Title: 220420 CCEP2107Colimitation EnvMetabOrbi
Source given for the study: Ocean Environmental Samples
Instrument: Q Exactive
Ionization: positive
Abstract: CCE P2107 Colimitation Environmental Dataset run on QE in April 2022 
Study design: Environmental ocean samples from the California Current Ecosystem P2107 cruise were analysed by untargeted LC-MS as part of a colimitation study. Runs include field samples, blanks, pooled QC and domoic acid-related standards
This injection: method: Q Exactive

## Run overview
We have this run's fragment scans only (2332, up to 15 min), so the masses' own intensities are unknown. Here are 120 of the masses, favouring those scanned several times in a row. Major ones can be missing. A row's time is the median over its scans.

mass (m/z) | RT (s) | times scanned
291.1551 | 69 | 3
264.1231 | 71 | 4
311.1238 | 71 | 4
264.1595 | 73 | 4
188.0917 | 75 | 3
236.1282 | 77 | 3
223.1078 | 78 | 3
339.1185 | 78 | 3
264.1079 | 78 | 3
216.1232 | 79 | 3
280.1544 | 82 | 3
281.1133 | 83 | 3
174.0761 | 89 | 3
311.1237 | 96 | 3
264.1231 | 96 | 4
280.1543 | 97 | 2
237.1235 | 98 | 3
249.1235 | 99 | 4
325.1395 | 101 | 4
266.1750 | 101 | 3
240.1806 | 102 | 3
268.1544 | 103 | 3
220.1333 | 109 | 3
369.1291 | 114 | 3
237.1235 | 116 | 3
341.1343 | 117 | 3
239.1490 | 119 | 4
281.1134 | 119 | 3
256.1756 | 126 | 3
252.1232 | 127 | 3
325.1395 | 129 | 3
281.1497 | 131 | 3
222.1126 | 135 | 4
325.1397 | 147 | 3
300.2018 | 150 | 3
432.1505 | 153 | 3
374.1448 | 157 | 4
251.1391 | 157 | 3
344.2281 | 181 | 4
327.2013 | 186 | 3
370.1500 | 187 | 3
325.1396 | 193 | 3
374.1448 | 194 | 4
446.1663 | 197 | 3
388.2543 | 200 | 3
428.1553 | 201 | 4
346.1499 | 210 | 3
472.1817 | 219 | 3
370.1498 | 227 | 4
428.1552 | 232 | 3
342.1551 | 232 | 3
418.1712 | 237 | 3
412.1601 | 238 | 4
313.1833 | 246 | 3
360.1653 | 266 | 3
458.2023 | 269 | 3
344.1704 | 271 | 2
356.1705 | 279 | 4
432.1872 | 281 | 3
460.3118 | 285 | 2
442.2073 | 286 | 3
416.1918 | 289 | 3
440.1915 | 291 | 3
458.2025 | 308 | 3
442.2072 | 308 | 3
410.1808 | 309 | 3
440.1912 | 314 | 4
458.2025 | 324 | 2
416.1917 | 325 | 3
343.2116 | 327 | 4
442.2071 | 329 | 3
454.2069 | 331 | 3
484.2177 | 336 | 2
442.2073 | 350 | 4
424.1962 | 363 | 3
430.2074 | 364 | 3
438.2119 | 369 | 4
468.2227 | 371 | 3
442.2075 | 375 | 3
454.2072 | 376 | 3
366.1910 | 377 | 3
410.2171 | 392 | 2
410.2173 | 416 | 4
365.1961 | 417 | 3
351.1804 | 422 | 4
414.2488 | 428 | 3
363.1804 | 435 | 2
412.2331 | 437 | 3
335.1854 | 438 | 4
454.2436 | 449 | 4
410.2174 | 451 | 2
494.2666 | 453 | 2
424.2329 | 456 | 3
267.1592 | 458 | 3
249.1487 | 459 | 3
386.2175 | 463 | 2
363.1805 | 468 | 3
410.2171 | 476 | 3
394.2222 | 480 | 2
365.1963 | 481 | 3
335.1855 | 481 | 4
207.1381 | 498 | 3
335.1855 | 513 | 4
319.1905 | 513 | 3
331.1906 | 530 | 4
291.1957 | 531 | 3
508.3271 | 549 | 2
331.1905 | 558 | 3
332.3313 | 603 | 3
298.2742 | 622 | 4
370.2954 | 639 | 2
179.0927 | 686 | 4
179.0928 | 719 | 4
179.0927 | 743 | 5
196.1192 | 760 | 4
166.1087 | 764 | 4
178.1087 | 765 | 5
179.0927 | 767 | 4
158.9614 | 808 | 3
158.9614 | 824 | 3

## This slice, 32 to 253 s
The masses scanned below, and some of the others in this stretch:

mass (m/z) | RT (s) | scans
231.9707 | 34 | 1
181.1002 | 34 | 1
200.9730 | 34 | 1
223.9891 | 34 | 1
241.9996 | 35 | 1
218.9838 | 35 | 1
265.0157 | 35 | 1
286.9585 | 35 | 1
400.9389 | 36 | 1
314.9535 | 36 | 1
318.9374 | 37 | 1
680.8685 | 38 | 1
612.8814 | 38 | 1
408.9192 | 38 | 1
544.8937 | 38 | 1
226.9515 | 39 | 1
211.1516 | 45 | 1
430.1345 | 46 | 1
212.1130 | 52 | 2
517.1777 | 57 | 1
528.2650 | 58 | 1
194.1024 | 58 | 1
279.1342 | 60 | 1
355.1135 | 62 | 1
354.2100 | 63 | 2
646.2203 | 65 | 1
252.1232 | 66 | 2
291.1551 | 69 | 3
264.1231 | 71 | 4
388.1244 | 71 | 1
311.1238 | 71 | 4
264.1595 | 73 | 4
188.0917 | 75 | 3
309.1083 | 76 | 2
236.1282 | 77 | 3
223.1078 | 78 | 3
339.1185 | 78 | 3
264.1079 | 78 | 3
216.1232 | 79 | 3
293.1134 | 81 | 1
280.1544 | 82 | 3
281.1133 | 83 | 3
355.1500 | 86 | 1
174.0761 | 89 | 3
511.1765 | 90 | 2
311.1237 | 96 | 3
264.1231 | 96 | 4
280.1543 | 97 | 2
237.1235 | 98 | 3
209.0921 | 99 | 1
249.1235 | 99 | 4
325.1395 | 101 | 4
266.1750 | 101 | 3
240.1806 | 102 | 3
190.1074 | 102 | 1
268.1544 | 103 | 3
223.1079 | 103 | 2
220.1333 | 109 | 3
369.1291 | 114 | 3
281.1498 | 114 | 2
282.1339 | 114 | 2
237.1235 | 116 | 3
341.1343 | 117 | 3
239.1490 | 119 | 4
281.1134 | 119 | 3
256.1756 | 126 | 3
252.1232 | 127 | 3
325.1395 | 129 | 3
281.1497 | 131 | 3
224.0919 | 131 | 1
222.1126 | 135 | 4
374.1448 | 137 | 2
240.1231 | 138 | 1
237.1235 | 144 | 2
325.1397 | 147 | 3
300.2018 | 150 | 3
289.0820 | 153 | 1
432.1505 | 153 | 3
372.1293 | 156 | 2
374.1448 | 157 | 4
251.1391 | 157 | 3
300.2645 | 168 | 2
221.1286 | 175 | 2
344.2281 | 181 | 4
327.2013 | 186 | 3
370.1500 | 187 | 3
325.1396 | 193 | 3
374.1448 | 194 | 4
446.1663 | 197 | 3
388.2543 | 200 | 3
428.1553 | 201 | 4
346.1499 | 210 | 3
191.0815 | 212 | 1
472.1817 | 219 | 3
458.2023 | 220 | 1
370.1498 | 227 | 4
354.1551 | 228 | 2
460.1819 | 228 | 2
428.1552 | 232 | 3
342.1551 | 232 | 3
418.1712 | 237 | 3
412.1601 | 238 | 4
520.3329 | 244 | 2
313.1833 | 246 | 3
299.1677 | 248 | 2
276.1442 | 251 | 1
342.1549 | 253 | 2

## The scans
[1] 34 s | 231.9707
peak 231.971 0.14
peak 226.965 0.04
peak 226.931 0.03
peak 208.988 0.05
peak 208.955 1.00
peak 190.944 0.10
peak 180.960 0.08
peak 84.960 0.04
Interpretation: Likely inorganic or metal-containing ion.

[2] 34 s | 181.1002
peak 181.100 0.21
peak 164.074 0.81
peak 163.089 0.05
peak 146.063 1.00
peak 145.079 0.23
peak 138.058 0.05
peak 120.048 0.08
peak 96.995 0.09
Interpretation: Assigned ions: 164.074 C6H14NO2S+, 146.063 C6H12NOS+, 145.079 C6H13N2S+. Likely formula C6H16N2O2S ([M+H]+, ion C6H17N2O2S+).

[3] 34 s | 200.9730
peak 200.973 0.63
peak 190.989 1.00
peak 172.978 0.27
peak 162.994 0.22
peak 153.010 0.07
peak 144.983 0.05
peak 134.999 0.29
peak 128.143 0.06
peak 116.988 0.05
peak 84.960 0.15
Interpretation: Reads as calcium adduct ion (CaC8H3NO3+).

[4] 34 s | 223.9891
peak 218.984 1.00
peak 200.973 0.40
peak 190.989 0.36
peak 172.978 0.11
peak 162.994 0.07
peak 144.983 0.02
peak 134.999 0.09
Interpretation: Likely metal adduct ion.

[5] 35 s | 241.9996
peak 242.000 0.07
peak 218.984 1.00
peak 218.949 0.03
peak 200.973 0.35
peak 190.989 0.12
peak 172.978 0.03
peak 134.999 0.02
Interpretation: Likely inorganic or metal-containing ion.

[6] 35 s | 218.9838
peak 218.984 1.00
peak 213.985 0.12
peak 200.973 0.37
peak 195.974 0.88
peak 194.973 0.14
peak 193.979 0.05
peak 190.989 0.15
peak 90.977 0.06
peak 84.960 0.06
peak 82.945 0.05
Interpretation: Likely inorganic or metal-containing ion.

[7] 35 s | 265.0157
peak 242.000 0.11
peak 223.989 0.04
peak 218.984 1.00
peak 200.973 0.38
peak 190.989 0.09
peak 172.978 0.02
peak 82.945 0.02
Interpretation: Likely metal adduct ion.

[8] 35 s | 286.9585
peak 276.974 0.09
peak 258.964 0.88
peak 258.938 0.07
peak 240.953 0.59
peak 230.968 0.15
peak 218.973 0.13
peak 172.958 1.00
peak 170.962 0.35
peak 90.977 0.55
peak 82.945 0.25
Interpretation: Likely inorganic or metal-containing ion.

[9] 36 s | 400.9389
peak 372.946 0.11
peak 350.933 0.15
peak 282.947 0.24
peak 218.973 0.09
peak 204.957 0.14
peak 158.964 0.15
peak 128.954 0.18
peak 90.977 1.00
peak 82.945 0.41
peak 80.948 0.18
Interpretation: Likely inorganic or metal-containing ion.

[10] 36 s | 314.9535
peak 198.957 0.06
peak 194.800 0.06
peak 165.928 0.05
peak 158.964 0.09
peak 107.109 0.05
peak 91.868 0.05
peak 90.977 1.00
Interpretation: Likely inorganic or metal-containing ion.

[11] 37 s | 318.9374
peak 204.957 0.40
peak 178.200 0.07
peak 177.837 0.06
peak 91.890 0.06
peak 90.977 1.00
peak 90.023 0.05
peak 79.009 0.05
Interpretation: Likely inorganic or metal-containing ion. A better scan would help confirm this.

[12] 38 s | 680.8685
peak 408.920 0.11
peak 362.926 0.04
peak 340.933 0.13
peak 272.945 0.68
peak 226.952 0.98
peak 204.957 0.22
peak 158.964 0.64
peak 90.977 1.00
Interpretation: Likely inorganic or metal-containing ion.

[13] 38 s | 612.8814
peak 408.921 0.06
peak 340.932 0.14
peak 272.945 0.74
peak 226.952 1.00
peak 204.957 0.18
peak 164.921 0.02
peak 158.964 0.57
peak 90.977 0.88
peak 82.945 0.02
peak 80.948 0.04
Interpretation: Likely inorganic or metal-containing ion.

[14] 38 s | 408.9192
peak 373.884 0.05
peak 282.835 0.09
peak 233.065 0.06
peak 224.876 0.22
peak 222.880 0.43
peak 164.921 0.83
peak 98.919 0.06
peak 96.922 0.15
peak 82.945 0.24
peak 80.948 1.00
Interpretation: Likely inorganic or metal-containing ion.

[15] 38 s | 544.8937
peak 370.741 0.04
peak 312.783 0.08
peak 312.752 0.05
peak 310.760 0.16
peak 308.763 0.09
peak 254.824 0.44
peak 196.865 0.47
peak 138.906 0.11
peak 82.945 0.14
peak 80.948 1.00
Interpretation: Likely inorganic or metal-containing ion.

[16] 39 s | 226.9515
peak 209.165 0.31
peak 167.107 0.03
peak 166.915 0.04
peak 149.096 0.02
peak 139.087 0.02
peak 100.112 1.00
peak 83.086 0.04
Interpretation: Likely salt cluster ion. A better scan would help confirm this.

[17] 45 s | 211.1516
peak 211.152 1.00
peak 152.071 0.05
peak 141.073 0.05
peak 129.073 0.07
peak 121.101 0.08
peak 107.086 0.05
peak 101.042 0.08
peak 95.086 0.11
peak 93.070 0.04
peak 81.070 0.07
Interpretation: Fragments: 129.073 C7H13S+, 101.042 C5H9S+, 95.086 C7H11+. The ion is C13H23S+.

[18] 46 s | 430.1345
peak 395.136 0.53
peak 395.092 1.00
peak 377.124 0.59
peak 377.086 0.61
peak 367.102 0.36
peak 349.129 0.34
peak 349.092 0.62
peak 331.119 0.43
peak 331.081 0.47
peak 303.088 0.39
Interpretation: Likely formula C18H20O11 ([M+NH4]+, ion C18H24NO11+).

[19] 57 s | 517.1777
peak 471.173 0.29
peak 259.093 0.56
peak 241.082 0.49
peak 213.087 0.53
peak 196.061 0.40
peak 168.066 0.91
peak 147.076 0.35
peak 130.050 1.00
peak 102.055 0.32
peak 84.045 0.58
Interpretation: Assigned product ions: 259.093 C10H15N2O6+, 241.082 C10H13N2O5+, 213.087 C9H13N2O4+, 168.066 C8H10NO3+, 130.050 C5H8NO3+, 84.045 C4H6NO+. Ion formula probably C20H29N4O12+. Class: Carboxylic acids and derivatives.

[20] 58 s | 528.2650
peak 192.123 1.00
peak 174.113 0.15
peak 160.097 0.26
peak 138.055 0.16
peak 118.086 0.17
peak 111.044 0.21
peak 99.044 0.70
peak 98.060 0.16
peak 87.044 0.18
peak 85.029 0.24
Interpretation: Peaks explained: 192.123 C8H18NO4+, 160.097 C7H14NO3+, 99.044 C5H7O2+. Likely formula C22H41NO13 ([M+H]+, ion C22H42NO13+).

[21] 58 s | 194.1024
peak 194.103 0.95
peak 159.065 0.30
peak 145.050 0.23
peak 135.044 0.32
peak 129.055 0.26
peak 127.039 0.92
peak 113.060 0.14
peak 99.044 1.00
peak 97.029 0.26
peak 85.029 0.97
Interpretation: Assigned product ions: 159.065 C7H11O4+, 127.039 C6H7O3+, 99.044 C5H7O2+, 85.029 C4H5O2+. Likely formula C7H12O5 ([M+NH4]+, ion C7H16NO5+).

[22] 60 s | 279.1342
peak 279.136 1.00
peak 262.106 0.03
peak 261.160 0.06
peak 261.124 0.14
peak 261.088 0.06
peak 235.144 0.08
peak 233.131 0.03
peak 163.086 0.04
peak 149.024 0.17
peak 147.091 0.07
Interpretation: Ion formula probably C14H19N2O4+. A better scan would help confirm this.

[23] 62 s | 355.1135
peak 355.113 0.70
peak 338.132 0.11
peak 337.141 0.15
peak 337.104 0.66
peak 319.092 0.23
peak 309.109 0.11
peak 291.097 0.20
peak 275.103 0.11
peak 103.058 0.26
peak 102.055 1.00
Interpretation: Fragment formulas: 337.104 C15H17N2O7+, 319.092 C15H15N2O6+, 309.109 C14H17N2O6+, 291.097 C14H15N2O5+, 275.103 C14H15N2O4+, 102.055 C4H8NO2+. Likely formula C15H18N2O8 ([M+H]+, ion C15H19N2O8+).

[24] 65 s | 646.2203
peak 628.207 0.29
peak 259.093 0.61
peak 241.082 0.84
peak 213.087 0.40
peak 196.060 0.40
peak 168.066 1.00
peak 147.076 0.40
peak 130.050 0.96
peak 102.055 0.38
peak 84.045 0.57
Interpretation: Fragment formulas: 168.066 C8H10NO3+, 130.050 C5H8NO3+. Likely formula C25H35N5O15 ([M+H]+, ion C25H36N5O15+).

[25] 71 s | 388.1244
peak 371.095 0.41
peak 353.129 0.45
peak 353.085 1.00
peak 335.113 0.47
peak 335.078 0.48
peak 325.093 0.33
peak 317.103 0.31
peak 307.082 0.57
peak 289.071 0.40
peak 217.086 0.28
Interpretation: Peaks explained: 325.093 C15H17O8+, 307.082 C15H15O7+, 289.071 C15H13O6+, 217.086 C13H13O3+. The ion is C16H22NO10+.

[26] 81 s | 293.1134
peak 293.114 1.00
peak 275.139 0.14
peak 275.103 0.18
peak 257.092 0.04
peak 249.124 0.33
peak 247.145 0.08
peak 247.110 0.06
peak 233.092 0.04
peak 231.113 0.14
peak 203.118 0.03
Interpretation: Assigned ions: 275.103 C14H15N2O4+, 249.124 C13H17N2O3+, 231.113 C13H15N2O2+. The ion is C14H17N2O5+.

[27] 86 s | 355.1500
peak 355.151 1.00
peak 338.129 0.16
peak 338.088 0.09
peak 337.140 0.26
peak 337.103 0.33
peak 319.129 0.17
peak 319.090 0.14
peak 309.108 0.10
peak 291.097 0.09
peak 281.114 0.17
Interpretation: Fragments: 337.140 C16H21N2O6+, 319.129 C16H19N2O5+, 309.108 C14H17N2O6+, 281.114 C13H17N2O5+. Ion formula probably C16H23N2O7+.

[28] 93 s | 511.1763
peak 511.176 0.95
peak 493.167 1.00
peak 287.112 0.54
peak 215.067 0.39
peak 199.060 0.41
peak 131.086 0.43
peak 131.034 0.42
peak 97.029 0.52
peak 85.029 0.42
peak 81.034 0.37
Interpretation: Peaks explained: 493.167 C23H27ClFN4O5+, 287.112 C8H20ClN4O5+, 131.086 C10H11+. Level 4: C23H28ClFN4O6 | [M+H]+.

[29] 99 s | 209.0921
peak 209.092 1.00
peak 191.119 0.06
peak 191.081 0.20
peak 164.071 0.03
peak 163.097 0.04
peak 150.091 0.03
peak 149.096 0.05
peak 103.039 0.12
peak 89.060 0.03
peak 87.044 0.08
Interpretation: Assigned product ions: 191.081 C10H11N2O2+, 103.039 C4H7O3+. The ion is C10H13N2O3+.

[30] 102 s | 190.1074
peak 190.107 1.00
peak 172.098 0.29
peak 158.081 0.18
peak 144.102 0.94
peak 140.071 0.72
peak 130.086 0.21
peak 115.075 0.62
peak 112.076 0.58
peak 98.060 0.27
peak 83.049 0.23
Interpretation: Fragment formulas: 144.102 C7H14NO2+, 140.071 C7H10NO2+, 115.075 C6H11O2+, 112.076 C6H10NO+. The ion is C8H16NO4+.

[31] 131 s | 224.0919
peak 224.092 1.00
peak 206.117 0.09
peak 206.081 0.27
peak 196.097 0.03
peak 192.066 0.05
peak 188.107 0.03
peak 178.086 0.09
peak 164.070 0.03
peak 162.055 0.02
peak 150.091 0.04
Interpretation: Fragment formulas: 206.081 C11H12NO3+, 192.066 C10H10NO3+, 178.086 C10H12NO2+, 150.091 C9H12NO+. Likely formula C11H13NO4 ([M+H]+, ion C11H14NO4+).

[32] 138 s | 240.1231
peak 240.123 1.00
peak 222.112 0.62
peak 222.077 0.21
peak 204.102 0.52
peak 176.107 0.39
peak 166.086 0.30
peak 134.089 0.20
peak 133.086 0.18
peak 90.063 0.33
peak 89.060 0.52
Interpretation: Likely formula C12H17NO4 ([M+H]+, ion C12H18NO4+).

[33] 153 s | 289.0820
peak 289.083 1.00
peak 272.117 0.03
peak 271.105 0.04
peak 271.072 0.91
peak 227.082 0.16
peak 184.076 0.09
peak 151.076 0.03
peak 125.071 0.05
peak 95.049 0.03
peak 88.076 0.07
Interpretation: Peaks explained: 271.072 C14H11N2O4+, 227.082 C13H11N2O2+, 184.076 C12H10NO+. Ion formula probably C14H13N2O5+.

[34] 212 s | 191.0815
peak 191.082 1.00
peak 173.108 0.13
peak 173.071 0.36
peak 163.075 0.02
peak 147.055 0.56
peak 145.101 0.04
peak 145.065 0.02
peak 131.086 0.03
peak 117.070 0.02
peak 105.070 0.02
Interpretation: Peaks explained: 173.071 C10H9N2O+, 147.055 C8H7N2O+. Likely formula C10H10N2O2 ([M+H]+, ion C10H11N2O2+).
Possible structures for C10H10N2O2 [M+H]+ (probability):
3-(2-Hydroxyethyl)quinazolin-4(3H)-one, O=c1c2ccccc2ncn1CCO (10%)
2-[(1S)-1-hydroxyethyl]-1H-quinazolin-4-one, CC(O)c1nc(O)c2ccccc2n1 (5%)
other (85%)

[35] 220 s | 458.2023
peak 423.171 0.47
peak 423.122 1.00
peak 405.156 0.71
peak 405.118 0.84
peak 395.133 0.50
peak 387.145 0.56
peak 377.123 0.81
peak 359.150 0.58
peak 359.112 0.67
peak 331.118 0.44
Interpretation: Likely formula C21H28O10 ([M+NH4]+, ion C21H32NO10+).

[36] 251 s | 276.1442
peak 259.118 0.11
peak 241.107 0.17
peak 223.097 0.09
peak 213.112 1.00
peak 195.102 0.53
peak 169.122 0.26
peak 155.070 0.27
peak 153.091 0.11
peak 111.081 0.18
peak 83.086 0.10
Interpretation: Assigned product ions: 241.107 C12H17O5+, 213.112 C11H17O4+, 195.102 C11H15O3+, 169.122 C10H17O2+, 155.070 C8H11O3+, 111.081 C7H11O+. The ion is C12H22NO6+.

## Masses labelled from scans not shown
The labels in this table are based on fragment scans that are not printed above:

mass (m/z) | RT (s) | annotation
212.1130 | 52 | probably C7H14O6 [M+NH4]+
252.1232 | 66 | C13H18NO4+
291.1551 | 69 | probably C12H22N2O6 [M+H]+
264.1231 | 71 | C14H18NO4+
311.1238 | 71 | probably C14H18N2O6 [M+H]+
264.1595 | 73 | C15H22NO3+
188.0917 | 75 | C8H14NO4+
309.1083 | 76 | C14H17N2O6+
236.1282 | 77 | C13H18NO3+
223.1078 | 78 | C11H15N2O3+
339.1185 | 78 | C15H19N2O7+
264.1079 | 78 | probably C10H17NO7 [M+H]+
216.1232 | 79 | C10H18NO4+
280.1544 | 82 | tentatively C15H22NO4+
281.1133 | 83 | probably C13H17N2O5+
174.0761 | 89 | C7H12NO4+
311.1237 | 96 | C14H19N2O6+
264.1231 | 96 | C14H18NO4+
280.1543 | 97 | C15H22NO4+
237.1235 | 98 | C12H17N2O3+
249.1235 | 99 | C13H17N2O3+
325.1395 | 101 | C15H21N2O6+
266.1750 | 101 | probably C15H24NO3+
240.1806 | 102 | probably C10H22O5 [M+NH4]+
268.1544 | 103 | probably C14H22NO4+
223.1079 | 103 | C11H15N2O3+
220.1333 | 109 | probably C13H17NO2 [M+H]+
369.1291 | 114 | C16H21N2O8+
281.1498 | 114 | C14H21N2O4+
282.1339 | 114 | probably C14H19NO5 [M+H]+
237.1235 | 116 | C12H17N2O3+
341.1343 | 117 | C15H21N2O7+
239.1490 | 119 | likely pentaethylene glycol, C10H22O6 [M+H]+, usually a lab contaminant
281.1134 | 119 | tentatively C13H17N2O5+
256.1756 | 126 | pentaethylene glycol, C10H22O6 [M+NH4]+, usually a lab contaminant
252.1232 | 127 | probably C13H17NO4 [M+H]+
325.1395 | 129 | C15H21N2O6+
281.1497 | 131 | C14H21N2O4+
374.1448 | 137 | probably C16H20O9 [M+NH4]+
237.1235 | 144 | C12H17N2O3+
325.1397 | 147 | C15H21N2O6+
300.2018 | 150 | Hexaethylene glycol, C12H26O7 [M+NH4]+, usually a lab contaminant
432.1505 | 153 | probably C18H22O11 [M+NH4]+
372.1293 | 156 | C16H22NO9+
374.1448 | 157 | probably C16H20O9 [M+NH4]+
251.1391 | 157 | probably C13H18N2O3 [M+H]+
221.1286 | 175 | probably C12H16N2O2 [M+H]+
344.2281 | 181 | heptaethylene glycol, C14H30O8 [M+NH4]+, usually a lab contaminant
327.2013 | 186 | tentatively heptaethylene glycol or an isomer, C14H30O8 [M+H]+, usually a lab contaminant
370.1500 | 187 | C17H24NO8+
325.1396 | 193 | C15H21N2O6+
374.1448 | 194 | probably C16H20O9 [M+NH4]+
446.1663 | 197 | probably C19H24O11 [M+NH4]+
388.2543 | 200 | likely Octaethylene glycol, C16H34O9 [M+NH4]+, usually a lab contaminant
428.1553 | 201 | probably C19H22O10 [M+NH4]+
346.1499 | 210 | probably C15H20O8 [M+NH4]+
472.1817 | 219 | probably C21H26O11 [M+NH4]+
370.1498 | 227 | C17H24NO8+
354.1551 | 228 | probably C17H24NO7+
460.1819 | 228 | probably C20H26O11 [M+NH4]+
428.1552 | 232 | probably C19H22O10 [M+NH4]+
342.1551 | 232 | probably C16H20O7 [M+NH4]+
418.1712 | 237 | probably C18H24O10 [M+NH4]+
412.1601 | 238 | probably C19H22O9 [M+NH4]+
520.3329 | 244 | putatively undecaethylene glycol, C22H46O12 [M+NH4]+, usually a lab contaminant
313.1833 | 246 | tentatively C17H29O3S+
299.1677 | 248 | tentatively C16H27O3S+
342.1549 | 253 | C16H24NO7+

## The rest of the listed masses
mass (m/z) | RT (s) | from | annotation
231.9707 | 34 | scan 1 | probably an inorganic or metal-containing ion
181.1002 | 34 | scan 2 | probably C6H16N2O2S [M+H]+
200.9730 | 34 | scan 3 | probably a calcium adduct ion
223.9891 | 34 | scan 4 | probably a metal adduct ion
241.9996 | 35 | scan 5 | probably an inorganic or metal-containing ion
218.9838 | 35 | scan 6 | probably an inorganic or metal-containing ion
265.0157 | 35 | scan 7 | probably a metal adduct ion
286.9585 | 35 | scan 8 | probably an inorganic or metal-containing ion
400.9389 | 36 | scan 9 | probably an inorganic or metal-containing ion
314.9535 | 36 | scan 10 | probably an inorganic or metal-containing ion
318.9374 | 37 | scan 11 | probably an inorganic or metal-containing ion
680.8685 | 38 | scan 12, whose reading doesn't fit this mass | unassigned
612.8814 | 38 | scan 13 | probably an inorganic or metal-containing ion
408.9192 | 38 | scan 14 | probably an inorganic or metal-containing ion
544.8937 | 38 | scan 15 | probably an inorganic or metal-containing ion
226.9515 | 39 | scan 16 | probably a salt cluster ion
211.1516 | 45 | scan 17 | C13H23S+
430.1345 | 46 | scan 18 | probably C18H20O11 [M+NH4]+
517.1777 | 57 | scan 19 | tentatively C20H29N4O12+
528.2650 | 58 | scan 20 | probably C22H41NO13 [M+H]+
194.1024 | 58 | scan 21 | probably C7H12O5 [M+NH4]+
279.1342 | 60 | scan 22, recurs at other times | tentatively C14H19N2O4+ (perhaps background, or a peak's tail)
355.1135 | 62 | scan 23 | probably C15H18N2O8 [M+H]+
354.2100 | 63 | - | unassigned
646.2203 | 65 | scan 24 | probably C25H35N5O15 [M+H]+
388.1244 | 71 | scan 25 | C16H22NO10+
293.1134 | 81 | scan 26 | C14H17N2O5+
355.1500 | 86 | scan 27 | tentatively C16H23N2O7+
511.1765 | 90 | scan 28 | probably C23H28ClFN4O6 [M+H]+
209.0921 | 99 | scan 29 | C10H13N2O3+
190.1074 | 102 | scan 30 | C8H16NO4+
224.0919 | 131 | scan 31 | probably C11H13NO4 [M+H]+
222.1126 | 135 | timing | probably [M+H-H2O]+ of the molecule that gives 240.1231 (C12H17NO4)
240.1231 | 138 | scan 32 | probably C12H17NO4 [M+H]+
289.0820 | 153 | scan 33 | tentatively C14H13N2O5+
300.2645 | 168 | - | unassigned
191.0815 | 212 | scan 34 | probably C10H10N2O2 [M+H]+
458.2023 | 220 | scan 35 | probably C21H28O10 [M+NH4]+
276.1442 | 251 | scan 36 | C12H22NO6+

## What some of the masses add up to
- At 138 s, 2 masses probably come from one molecule, C12H17NO4: 240.1231 [M+H]+ and 222.1126 [M+H-H2O]+.